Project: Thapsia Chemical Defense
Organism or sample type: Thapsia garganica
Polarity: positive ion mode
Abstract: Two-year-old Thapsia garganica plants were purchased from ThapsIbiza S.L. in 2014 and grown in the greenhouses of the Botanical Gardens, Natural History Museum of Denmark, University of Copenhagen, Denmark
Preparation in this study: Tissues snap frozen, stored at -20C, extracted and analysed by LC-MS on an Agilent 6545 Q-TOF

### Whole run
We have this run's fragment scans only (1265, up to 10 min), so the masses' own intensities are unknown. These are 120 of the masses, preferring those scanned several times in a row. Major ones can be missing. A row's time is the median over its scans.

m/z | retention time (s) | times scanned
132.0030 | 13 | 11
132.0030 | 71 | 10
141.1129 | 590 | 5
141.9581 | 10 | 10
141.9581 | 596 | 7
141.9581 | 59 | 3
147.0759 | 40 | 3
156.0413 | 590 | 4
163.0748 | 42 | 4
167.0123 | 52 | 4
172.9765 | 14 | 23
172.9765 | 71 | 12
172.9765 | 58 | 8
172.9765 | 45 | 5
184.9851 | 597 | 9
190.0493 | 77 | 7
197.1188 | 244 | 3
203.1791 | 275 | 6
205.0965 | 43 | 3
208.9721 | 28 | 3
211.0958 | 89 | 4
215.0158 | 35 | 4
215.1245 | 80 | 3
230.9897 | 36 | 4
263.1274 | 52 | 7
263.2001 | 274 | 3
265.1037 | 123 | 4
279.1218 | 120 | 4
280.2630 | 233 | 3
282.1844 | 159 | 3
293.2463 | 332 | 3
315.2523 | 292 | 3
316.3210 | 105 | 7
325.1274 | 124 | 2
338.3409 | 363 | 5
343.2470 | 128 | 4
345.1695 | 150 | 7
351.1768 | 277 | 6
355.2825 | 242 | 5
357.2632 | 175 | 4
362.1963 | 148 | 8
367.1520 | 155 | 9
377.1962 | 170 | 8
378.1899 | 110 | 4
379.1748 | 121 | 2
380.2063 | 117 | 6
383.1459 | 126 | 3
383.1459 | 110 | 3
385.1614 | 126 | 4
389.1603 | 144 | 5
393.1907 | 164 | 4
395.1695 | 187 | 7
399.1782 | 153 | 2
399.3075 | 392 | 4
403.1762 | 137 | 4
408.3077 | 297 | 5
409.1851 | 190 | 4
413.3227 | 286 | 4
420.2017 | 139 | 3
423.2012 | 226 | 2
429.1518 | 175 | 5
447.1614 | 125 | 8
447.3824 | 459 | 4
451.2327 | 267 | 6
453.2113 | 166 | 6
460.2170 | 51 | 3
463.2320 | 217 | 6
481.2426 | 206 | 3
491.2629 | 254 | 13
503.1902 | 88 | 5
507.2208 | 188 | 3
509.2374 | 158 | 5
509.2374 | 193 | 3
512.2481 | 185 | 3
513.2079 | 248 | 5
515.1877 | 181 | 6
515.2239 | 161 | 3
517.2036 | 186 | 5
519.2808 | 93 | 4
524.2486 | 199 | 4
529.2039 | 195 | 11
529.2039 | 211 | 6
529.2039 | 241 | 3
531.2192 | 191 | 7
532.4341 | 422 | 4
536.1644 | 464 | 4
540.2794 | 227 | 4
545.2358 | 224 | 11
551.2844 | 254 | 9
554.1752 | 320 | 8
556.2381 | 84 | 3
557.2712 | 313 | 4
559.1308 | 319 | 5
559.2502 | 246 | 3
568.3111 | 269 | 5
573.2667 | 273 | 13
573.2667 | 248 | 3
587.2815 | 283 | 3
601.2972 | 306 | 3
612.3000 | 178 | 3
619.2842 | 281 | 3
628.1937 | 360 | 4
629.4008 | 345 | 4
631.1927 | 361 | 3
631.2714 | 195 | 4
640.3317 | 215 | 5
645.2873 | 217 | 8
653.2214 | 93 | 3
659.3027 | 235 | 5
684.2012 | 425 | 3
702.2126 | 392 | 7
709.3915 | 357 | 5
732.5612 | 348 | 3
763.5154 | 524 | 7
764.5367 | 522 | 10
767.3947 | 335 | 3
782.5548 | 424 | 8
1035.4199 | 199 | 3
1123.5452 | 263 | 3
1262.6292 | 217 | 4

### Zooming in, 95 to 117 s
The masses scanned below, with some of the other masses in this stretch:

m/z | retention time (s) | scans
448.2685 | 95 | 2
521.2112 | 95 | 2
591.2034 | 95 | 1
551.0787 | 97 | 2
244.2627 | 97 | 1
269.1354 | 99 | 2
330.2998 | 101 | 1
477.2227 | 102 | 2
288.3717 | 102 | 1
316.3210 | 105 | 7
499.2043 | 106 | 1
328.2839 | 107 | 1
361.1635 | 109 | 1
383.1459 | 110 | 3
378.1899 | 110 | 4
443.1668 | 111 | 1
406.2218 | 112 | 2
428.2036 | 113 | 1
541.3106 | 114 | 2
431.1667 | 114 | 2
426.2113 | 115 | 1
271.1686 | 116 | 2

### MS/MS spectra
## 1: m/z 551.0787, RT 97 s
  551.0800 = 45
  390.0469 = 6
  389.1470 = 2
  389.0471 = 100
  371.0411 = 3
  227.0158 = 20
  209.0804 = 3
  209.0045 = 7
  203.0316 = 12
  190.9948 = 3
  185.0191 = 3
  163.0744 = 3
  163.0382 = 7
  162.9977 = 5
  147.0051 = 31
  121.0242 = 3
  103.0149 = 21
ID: Tentatively O=C(C=Cc1ccc(O)c(O)c1)OC1C=C(C(=O)O)OC(C(=O)O)C1OC(=O)C=Cc1ccc(O)c(O)c1 (C25H20O13, [M+Na]+).
Chance of each structure for C25H20O13 [M+Na]+: O=C(C=Cc1ccc(O)c(O)c1)OC1C=C(C(=O)O)OC(C(=O)O)C1OC(=O)C=Cc1ccc(O)c(O)c1, p=0.53 | O=C(O)C=C(OC(=O)C=Cc1ccc(O)c(O)c1)C(C=C(O)C(=O)O)OC(=O)C=Cc1ccc(O)c(O)c1 (in silico), p=0.09 | not listed, p=0.38
Fragment ions: m/z 103.0149 C5H4NaO+ | m/z 147.0051 C6H4NaO3+ | m/z 163.0382 C9H7O3+ | m/z 209.0045 C7H6NaO6+ | m/z 227.0158 C7H8NaO7+ | m/z 551.0800 C25H20NaO13+ (precursor)

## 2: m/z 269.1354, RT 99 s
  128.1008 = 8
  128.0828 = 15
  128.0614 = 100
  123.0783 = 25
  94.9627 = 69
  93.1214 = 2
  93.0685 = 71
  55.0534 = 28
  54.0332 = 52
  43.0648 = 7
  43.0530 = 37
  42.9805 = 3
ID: Ion formula probably C12H22NaO5+. This ion alone may not settle the call.
Fragment ions: m/z 43.0530 C3H7+ | m/z 55.0534 C4H7+ | m/z 93.0685 C7H9+ | m/z 123.0783 C6H12NaO+ | m/z 128.0614 C10H8+•

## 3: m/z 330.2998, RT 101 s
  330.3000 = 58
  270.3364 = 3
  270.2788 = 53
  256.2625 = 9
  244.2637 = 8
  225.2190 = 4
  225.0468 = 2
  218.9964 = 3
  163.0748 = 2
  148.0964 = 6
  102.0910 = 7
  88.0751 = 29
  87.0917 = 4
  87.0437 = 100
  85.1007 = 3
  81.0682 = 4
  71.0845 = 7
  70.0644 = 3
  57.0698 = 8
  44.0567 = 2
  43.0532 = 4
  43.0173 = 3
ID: Ion formula C19H40NO3+; adduct and structure open.
Chance of each structure for C19H39NO3 [M+H]+: CCCCCCCCCCCCCN(CCO)CCOC(C)=O (in silico), p=0.14 | not listed, p=0.86
Fragment ions: m/z 57.0698 C4H9+ | m/z 71.0845 C5H11+ | m/z 87.0437 C4H7O2+ | m/z 88.0751 C4H10NO+ | m/z 102.0910 C5H12NO+ | m/z 148.0964 C6H14NO3+ | m/z 225.2190 C15H29O+ | m/z 244.2637 C15H34NO+ (C4H6O2 lost) | m/z 256.2625 C16H34NO+ (C3H6O2 lost) | m/z 270.2788 C17H36NO+ (C2H4O2 lost) | m/z 330.3000 C19H40NO3+ (precursor)

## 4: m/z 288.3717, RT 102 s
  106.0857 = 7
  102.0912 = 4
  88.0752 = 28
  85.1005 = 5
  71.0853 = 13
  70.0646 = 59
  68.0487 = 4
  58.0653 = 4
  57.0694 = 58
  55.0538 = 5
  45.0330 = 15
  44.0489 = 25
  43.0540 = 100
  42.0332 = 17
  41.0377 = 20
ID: By mass alone: 88.0752 C4H10NO+, 71.0853 C5H11+, 70.0646 C4H8N+, 57.0694 C4H9+, 45.0330 C2H5O+, 44.0489 C2H6N+, 43.0540 C3H7+, 42.0332 C2H4N+, 41.0377 C3H5+. Commonly read as 70.0646 (proline immonium), though other structures fit. No formula scored well. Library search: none.

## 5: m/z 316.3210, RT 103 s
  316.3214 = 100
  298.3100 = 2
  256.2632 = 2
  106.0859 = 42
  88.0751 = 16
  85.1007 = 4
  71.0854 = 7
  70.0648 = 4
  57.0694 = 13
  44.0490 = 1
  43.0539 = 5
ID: Ion formula C19H42NO2+; adduct and structure open.
Fragment ions: m/z 43.0539 C3H7+ | m/z 57.0694 C4H9+ | m/z 71.0854 C5H11+ | m/z 85.1007 C6H13+ | m/z 256.2632 C16H34NO+ (C3H8O lost) | m/z 316.3214 C19H42NO2+ (precursor)

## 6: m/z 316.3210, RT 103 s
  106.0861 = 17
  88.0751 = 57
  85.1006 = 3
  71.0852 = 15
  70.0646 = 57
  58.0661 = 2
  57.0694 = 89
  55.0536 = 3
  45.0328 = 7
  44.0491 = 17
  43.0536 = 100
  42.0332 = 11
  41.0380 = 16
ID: Likely formula C19H41NO2 ([M+H]+, ion C19H42NO2+).
Chance of each structure for C19H41NO2 [M+H]+: 2-[2-hydroxyethyl(pentadecyl)amino]ethanol, CCCCCCCCCCCCCCCN(CCO)CCO, p=0.44 | 2-[2-hydroxyethyl(13-methyltetradecyl)amino]ethanol, CC(C)CCCCCCCCCCCCN(CCO)CCO, p=0.04 | not listed, p=0.52
Fragment ions: m/z 41.0380 C3H5+ | m/z 42.0332 C2H4N+ | m/z 43.0536 C3H7+ | m/z 44.0491 C2H6N+ | m/z 45.0328 C2H5O+ | m/z 57.0694 C4H9+ | m/z 70.0646 C4H8N+ | m/z 71.0852 C5H11+ | m/z 88.0751 C4H10NO+ | m/z 106.0861 C4H12NO2+

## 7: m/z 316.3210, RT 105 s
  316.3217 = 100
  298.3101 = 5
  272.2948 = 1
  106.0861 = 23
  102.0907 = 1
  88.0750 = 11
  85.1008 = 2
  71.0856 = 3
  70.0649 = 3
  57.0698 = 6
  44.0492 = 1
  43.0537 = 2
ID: Ion formula C19H42NO2+; adduct and structure open.
Fragment ions: m/z 43.0537 C3H7+ | m/z 57.0698 C4H9+ | m/z 71.0856 C5H11+ | m/z 85.1008 C6H13+ | m/z 298.3101 C19H40NO+ (H2O lost) | m/z 316.3217 C19H42NO2+ (precursor)

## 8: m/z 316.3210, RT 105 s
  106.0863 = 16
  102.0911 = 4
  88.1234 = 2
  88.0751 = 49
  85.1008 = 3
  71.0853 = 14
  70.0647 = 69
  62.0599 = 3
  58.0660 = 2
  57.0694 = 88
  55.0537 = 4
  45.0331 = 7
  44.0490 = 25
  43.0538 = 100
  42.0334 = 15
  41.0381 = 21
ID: Likely formula C19H41NO2 ([M+H]+, ion C19H42NO2+). Likely class: Organonitrogen compounds.
Chance of each structure for C19H41NO2 [M+H]+: 2-[2-hydroxyethyl(pentadecyl)amino]ethanol, CCCCCCCCCCCCCCCN(CCO)CCO, p=0.44 | 2-[2-hydroxyethyl(13-methyltetradecyl)amino]ethanol, CC(C)CCCCCCCCCCCCN(CCO)CCO, p=0.04 | not listed, p=0.52
Fragment ions: m/z 41.0381 C3H5+ | m/z 42.0334 C2H4N+ | m/z 43.0538 C3H7+ | m/z 44.0490 C2H6N+ | m/z 45.0331 C2H5O+ | m/z 55.0537 C4H7+ | m/z 57.0694 C4H9+ | m/z 70.0647 C4H8N+ | m/z 71.0853 C5H11+ | m/z 88.0751 C4H10NO+ | m/z 102.0911 C5H12NO+ | m/z 106.0863 C4H12NO2+

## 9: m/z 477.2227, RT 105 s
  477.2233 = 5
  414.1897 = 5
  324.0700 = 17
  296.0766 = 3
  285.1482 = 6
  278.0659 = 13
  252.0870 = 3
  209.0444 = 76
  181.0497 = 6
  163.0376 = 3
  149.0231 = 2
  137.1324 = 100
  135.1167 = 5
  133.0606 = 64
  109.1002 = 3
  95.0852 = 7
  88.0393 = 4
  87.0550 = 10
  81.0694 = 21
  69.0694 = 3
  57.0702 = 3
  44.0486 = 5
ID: Likely formula C24H32N2O8 ([M+H]+, ion C24H33N2O8+). This scan alone may not settle the call.
Fragment ions: m/z 44.0486 C2H6N+ | m/z 81.0694 C6H9+ | m/z 87.0550 C3H7N2O+ | m/z 88.0393 C3H6NO2+ | m/z 95.0852 C7H11+ | m/z 133.0606 C4H9N2O3+ | m/z 135.1167 C10H15+ | m/z 137.1324 C10H17+ | m/z 181.0497 C9H9O4+ | m/z 209.0444 C10H9O5+ | m/z 278.0659 C13H12NO6+ | m/z 285.1482 C18H21O3+ | m/z 324.0700 C14H14NO8+ | m/z 414.1897 C23H28NO6+ (CH5NO2 lost) | m/z 477.2233 C24H33N2O8+ (precursor)

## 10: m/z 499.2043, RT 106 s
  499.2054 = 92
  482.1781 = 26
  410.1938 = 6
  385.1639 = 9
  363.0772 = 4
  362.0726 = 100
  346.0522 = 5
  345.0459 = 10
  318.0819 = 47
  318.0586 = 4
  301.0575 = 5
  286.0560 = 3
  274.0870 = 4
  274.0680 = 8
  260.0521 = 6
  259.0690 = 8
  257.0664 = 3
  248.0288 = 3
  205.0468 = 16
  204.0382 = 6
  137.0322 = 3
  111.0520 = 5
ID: Appears at about the same time as scan 9, and the two masses fit one molecule, C24H32N2O8, as [M+H]+ there and [M+Na]+ here. So this ion is probably C24H32N2NaO8+.

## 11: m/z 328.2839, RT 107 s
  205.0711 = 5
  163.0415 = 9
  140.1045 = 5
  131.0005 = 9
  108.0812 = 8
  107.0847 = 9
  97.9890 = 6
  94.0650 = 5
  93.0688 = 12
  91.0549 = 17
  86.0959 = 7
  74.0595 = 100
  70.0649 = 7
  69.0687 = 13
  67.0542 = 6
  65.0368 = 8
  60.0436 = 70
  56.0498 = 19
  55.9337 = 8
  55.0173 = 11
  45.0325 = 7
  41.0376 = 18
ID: Likely formula C19H37NO3 ([M+H]+, ion C19H38NO3+).
Fragment ions: m/z 41.0376 C3H5+ | m/z 45.0325 C2H5O+ | m/z 55.0173 C3H3O+ | m/z 56.0498 C3H6N+ | m/z 60.0436 C2H6NO+ | m/z 67.0542 C5H7+ | m/z 69.0687 C5H9+ | m/z 70.0649 C4H8N+ | m/z 74.0595 C3H8NO+ | m/z 86.0959 C5H12N+ | m/z 91.0549 C7H7+ | m/z 93.0688 C7H9+ | m/z 94.0650 C6H8N+ | m/z 107.0847 C8H11+ | m/z 108.0812 C7H10N+

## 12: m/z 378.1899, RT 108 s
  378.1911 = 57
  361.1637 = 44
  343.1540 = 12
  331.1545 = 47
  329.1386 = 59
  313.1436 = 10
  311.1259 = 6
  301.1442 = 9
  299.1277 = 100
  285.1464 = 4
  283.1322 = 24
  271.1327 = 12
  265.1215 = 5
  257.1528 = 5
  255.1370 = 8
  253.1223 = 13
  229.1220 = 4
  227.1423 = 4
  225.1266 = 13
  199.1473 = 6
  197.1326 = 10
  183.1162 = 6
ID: Likely formula C20H24O6 ([M+NH4]+, ion C20H28NO6+).
Fragment ions: m/z 183.1162 C14H15+ | m/z 197.1326 C15H17+ | m/z 199.1473 C15H19+ | m/z 225.1266 C16H17O+ | m/z 227.1423 C16H19O+ | m/z 229.1220 C15H17O2+ | m/z 253.1223 C17H17O2+ | m/z 255.1370 C17H19O2+ | m/z 257.1528 C17H21O2+ | m/z 265.1215 C18H17O2+ | m/z 271.1327 C17H19O3+ | m/z 283.1322 C18H19O3+ | m/z 285.1464 C18H21O3+ (C2H7NO3 lost) | m/z 299.1277 C18H19O4+ | m/z 301.1442 C18H21O4+ (C2H7NO2 lost) | m/z 311.1259 C19H19O4+ | m/z 313.1436 C19H21O4+ | m/z 329.1386 C19H21O5+ | m/z 331.1545 C19H23O5+ (CH5NO lost) | m/z 343.1540 C20H23O5+ (H2O + NH3 lost) | m/z 361.1637 C20H25O6+ (NH3 lost) | m/z 378.1911 C20H28NO6+ (precursor)

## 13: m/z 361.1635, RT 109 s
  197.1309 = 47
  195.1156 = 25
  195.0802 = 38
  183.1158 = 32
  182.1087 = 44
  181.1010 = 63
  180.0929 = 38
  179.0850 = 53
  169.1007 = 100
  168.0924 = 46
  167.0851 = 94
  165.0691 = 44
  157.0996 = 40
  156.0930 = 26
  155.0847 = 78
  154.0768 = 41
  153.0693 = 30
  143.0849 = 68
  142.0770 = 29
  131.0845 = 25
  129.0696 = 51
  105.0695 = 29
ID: Elutes with scan 12, and the two masses fit one molecule, C20H24O6, as [M+NH4]+ there and [M+H]+ here. So this ion is probably C20H25O6+.
Fragment ions: m/z 105.0695 C8H9+ | m/z 129.0696 C10H9+ | m/z 131.0845 C10H11+ | m/z 142.0770 C11H10+• | m/z 143.0849 C11H11+ | m/z 153.0693 C12H9+ | m/z 154.0768 C12H10+• | m/z 155.0847 C12H11+ | m/z 156.0930 C12H12+• | m/z 157.0996 C12H13+ | m/z 165.0691 C13H9+ | m/z 167.0851 C13H11+ | m/z 168.0924 C13H12+• | m/z 169.1007 C13H13+ | m/z 179.0850 C14H11+ | m/z 180.0929 C14H12+• | m/z 181.1010 C14H13+ | m/z 182.1087 C14H14+• | m/z 183.1158 C14H15+ | m/z 195.0802 C14H11O+ | m/z 195.1156 C15H15+ | m/z 197.1309 C15H17+

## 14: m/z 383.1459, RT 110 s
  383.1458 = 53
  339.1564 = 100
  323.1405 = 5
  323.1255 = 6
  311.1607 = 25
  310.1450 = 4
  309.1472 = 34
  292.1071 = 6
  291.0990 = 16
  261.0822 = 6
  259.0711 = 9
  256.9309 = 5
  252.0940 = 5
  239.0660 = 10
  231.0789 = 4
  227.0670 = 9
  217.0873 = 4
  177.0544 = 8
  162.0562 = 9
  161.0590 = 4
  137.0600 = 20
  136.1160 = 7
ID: Appears at about the same time as scan 12, and together they fit one molecule, C20H24O6, as [M+NH4]+ there and [M+Na]+ here. So this ion is probably C20H24NaO6+.
Fragment ions: m/z 137.0600 C8H9O2+ | m/z 177.0544 C10H9O3+ | m/z 227.0670 C12H12NaO3+ | m/z 231.0789 C17H11O+ | m/z 239.0660 C13H12NaO3+ | m/z 309.1472 C20H21O3+ | m/z 339.1564 C19H24NaO4+ (CO2 lost) | m/z 383.1458 C20H24NaO6+ (precursor)

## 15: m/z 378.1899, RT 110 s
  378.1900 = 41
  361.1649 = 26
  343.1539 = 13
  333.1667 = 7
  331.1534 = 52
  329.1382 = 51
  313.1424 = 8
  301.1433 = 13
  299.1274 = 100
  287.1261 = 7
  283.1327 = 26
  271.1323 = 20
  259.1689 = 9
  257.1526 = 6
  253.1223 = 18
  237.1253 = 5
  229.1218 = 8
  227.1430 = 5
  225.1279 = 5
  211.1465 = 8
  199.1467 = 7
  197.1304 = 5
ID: Likely formula C20H24O6 ([M+NH4]+, ion C20H28NO6+).
Fragment ions: m/z 197.1304 C15H17+ | m/z 199.1467 C15H19+ | m/z 211.1465 C16H19+ | m/z 225.1279 C16H17O+ | m/z 227.1430 C16H19O+ | m/z 229.1218 C15H17O2+ | m/z 237.1253 C17H17O+ | m/z 253.1223 C17H17O2+ | m/z 257.1526 C17H21O2+ | m/z 259.1689 C17H23O2+ | m/z 271.1323 C17H19O3+ | m/z 283.1327 C18H19O3+ | m/z 287.1261 C17H19O4+ (C3H9NO2 lost) | m/z 299.1274 C18H19O4+ | m/z 301.1433 C18H21O4+ (C2H7NO2 lost) | m/z 313.1424 C19H21O4+ | m/z 329.1382 C19H21O5+ | m/z 331.1534 C19H23O5+ (CH5NO lost) | m/z 333.1667 C19H25O5+ (CH3NO lost) | m/z 343.1539 C20H23O5+ (H2O + NH3 lost) | m/z 361.1649 C20H25O6+ (NH3 lost) | m/z 378.1900 C20H28NO6+ (precursor)

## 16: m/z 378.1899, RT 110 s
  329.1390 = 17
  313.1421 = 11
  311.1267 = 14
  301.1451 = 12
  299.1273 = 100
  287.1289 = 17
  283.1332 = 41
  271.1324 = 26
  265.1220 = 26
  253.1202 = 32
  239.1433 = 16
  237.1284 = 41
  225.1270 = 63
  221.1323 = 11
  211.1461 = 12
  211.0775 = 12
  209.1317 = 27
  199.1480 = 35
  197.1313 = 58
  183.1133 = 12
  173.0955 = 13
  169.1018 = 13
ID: Likely formula C20H24O6 ([M+NH4]+, ion C20H28NO6+).
Fragment ions: m/z 173.0955 C12H13O+ | m/z 197.1313 C15H17+ | m/z 199.1480 C15H19+ | m/z 209.1317 C16H17+ | m/z 211.1461 C16H19+ | m/z 221.1323 C17H17+ | m/z 225.1270 C16H17O+ | m/z 239.1433 C17H19O+ | m/z 253.1202 C17H17O2+ | m/z 265.1220 C18H17O2+ | m/z 271.1324 C17H19O3+ | m/z 283.1332 C18H19O3+ | m/z 287.1289 C20H17NO+• | m/z 299.1273 C18H19O4+ | m/z 311.1267 C19H19O4+ | m/z 313.1421 C19H21O4+ | m/z 329.1390 C19H21O5+

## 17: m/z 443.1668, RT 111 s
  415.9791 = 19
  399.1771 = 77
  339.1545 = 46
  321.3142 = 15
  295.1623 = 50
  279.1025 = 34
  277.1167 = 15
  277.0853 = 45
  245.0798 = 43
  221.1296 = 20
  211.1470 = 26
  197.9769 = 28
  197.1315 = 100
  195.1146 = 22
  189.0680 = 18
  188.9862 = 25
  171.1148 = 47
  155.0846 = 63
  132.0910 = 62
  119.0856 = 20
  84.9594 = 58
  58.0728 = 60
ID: Ion formula probably C22H28NaO8+.
Fragment ions: m/z 119.0856 C9H11+ | m/z 155.0846 C12H11+ | m/z 189.0680 C15H9+ | m/z 197.1315 C15H17+ | m/z 197.9769 C5H3NaO7+• | m/z 211.1470 C16H19+ | m/z 245.0798 C14H13O4+ | m/z 277.1167 C17H18NaO2+ | m/z 279.1025 C9H20NaO8+ | m/z 339.1545 C19H24NaO4+ | m/z 399.1771 C21H28NaO6+ (CO2 lost)

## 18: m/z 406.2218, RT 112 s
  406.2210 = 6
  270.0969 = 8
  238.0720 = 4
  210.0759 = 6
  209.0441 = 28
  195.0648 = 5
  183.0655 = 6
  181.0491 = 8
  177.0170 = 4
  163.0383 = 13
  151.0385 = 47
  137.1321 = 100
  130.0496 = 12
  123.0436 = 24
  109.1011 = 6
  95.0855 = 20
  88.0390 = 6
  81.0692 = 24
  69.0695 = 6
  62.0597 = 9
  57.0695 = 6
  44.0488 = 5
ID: Likely formula C22H31NO6 ([M+H]+, ion C22H32NO6+).
Fragment ions: m/z 44.0488 C2H6N+ | m/z 57.0695 C4H9+ | m/z 62.0597 C2H8NO+ | m/z 69.0695 C5H9+ | m/z 81.0692 C6H9+ | m/z 88.0390 C3H6NO2+ | m/z 95.0855 C7H11+ | m/z 109.1011 C8H13+ | m/z 123.0436 C7H7O2+ | m/z 130.0496 C5H8NO3+ | m/z 137.1321 C10H17+ | m/z 151.0385 C8H7O3+ | m/z 163.0383 C9H7O3+ | m/z 177.0170 C9H5O4+ | m/z 181.0491 C9H9O4+ | m/z 183.0655 C9H11O4+ | m/z 195.0648 C10H11O4+ | m/z 209.0441 C10H9O5+ | m/z 210.0759 C10H12NO4+ | m/z 270.0969 C12H16NO6+ | m/z 406.2210 C22H32NO6+ (precursor)

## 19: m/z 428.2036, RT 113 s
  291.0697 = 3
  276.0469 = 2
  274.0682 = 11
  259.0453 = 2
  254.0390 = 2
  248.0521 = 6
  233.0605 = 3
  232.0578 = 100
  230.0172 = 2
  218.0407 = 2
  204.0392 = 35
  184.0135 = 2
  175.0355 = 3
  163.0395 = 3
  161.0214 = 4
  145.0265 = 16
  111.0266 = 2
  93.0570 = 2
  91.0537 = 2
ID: Appears at about the same time as scan 18, and the two masses fit one molecule, C22H31NO6, as [M+H]+ there and [M+Na]+ here. So this ion is probably C22H31NNaO6+.
Fragment ions: m/z 161.0214 C9H5O3+ | m/z 204.0392 C9H9NaO4+• | m/z 248.0521 C10H11NNaO5+

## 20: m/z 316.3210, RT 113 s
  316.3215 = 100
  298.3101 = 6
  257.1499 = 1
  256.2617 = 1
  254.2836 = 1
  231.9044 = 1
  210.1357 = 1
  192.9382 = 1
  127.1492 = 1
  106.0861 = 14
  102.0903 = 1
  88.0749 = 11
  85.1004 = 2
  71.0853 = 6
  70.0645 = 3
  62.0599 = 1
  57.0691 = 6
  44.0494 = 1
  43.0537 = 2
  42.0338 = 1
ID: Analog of Lauryldiethanolamine (CCCCCCCCCCCCN(CCO)CCO); mass difference +42.0470, +C3H6. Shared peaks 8, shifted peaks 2. That gives C19H41NO2 ([M+H]+). Suggests C3H6 more (longer chain). The link is tentative.
Fragment ions: m/z 57.0691 C4H9+ | m/z 62.0599 C2H8NO+ | m/z 70.0645 C4H8N+ | m/z 71.0853 C5H11+ | m/z 85.1004 C6H13+ | m/z 88.0749 C4H10NO+ | m/z 102.0903 C5H12NO+ | m/z 106.0861 C4H12NO2+ | m/z 254.2836 C17H36N+ (C2H6O2 lost) | m/z 256.2617 C16H34NO+ (C3H8O lost) | m/z 298.3101 C19H40NO+ (H2O lost) | m/z 316.3215 C19H42NO2+ (precursor)

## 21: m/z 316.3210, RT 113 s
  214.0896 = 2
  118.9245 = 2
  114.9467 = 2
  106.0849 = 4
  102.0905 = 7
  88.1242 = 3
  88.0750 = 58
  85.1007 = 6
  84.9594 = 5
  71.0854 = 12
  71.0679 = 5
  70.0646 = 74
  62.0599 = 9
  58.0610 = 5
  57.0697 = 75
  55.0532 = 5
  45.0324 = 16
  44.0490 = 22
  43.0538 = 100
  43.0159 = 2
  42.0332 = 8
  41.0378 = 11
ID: Likely formula C19H41NO2 ([M+H]+, ion C19H42NO2+). Likely class: Organonitrogen compounds.
Chance of each structure for C19H41NO2 [M+H]+: 2-[2-hydroxyethyl(pentadecyl)amino]ethanol, CCCCCCCCCCCCCCCN(CCO)CCO, p=0.44 | 2-[2-hydroxyethyl(13-methyltetradecyl)amino]ethanol, CC(C)CCCCCCCCCCCCN(CCO)CCO, p=0.04 | not listed, p=0.52
Fragment ions: m/z 41.0378 C3H5+ | m/z 42.0332 C2H4N+ | m/z 43.0538 C3H7+ | m/z 44.0490 C2H6N+ | m/z 45.0324 C2H5O+ | m/z 55.0532 C4H7+ | m/z 57.0697 C4H9+ | m/z 62.0599 C2H8NO+ | m/z 70.0646 C4H8N+ | m/z 71.0854 C5H11+ | m/z 85.1007 C6H13+ | m/z 88.0750 C4H10NO+ | m/z 102.0905 C5H12NO+ | m/z 106.0849 C4H12NO2+

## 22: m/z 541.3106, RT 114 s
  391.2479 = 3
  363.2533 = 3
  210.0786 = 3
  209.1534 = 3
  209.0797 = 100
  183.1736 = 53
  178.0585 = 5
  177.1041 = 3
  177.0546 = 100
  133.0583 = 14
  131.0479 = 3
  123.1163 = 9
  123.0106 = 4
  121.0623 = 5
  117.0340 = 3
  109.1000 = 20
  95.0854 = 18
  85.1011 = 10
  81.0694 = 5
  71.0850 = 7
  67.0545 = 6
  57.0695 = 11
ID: By mass alone: 123.1163 C9H15+, 95.0854 C7H11+, 85.1011 C6H13+, 81.0694 C6H9+, 71.0850 C5H11+, 67.0545 C5H7+, 57.0695 C4H9+. No formula scored well. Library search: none.

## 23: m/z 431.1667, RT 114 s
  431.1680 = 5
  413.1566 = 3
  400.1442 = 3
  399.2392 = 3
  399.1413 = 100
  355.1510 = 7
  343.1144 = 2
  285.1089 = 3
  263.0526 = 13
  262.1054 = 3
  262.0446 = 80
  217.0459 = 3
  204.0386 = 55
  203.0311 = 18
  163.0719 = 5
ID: Likely formula C21H28O8 ([M+Na]+, ion C21H28NaO8+).
Fragment ions: m/z 163.0719 C8H12NaO2+ | m/z 203.0311 C9H8NaO4+ | m/z 204.0386 C9H9NaO4+• | m/z 399.1413 C20H24NaO7+ (CH4O lost) | m/z 431.1680 C21H28NaO8+ (precursor)

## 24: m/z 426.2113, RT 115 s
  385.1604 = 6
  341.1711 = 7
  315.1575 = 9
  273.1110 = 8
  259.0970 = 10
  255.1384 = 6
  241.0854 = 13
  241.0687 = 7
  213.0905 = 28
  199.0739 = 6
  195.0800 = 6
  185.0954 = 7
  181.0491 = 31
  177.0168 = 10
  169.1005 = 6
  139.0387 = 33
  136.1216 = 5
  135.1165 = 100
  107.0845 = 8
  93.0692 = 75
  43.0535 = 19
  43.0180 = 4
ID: Comes out with scan 23, and together they fit one molecule, C21H28O8, as [M+Na]+ there and [M+NH4]+ here. That would make the ion C21H32NO8+.
Fragment ions: m/z 43.0180 C2H3O+ | m/z 43.0535 C3H7+ | m/z 93.0692 C7H9+ | m/z 107.0845 C8H11+ | m/z 135.1165 C10H15+ | m/z 139.0387 C7H7O3+ | m/z 169.1005 C13H13+ | m/z 177.0168 C9H5O4+ | m/z 181.0491 C9H9O4+ | m/z 185.0954 C13H13O+ | m/z 195.0800 C14H11O+ | m/z 199.0739 C13H11O2+ | m/z 213.0905 C14H13O2+ | m/z 241.0687 C11H13O6+ | m/z 315.1575 C19H23O4+

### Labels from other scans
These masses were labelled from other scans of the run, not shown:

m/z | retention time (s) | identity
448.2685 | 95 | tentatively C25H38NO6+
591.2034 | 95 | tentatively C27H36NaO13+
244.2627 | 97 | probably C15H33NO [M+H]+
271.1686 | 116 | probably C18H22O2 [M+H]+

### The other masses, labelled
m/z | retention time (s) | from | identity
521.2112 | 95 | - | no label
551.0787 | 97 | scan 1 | tentatively O=C(C=Cc1ccc(O)c(O)c1)OC1C=C(C(=O)O)OC(C(=O)O)C1OC(=O)C=Cc1ccc(O)c(O)c1, C25H20O13 [M+Na]+
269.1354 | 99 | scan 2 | tentatively C12H22NaO5+
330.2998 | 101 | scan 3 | C19H40NO3+
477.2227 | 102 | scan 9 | probably C24H32N2O8 [M+H]+
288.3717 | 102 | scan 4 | no label
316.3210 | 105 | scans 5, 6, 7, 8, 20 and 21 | probably C19H41NO2 [M+H]+
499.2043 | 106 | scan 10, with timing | probably [M+Na]+ of the molecule that gives 477.2227 (C24H32N2O8)
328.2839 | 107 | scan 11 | probably C19H37NO3 [M+H]+
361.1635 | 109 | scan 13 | probably C20H24O6 [M+H]+
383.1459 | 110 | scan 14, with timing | probably [M+Na]+ of the molecule that gives 361.1635 (C20H24O6)
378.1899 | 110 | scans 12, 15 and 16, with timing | probably [M+NH4]+ of the molecule that gives 361.1635 (C20H24O6)
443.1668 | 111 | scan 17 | tentatively C22H28NaO8+
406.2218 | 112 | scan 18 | probably C22H31NO6 [M+H]+
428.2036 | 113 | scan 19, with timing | probably [M+Na]+ of the molecule that gives 406.2218 (C22H31NO6)
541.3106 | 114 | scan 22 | no label
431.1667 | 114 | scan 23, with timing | probably [M+Na]+ of the molecule that gives 426.2113 (C21H28O8)
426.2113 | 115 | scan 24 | probably C21H28O8 [M+NH4]+

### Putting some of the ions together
- At 102 s, 2 masses probably come from one molecule, C24H32N2O8: 477.2227 [M+H]+ and 499.2043 [M+Na]+.
- At 109 s, 3 masses probably come from one molecule, C20H24O6: 361.1635 [M+H]+, 383.1459 [M+Na]+ and 378.1899 [M+NH4]+.
- At 112 s, 2 masses probably come from one molecule, C22H31NO6: 406.2218 [M+H]+ and 428.2036 [M+Na]+.
- At 115 s, 2 masses probably come from one molecule, C21H28O8: 426.2113 [M+NH4]+ and 431.1667 [M+Na]+.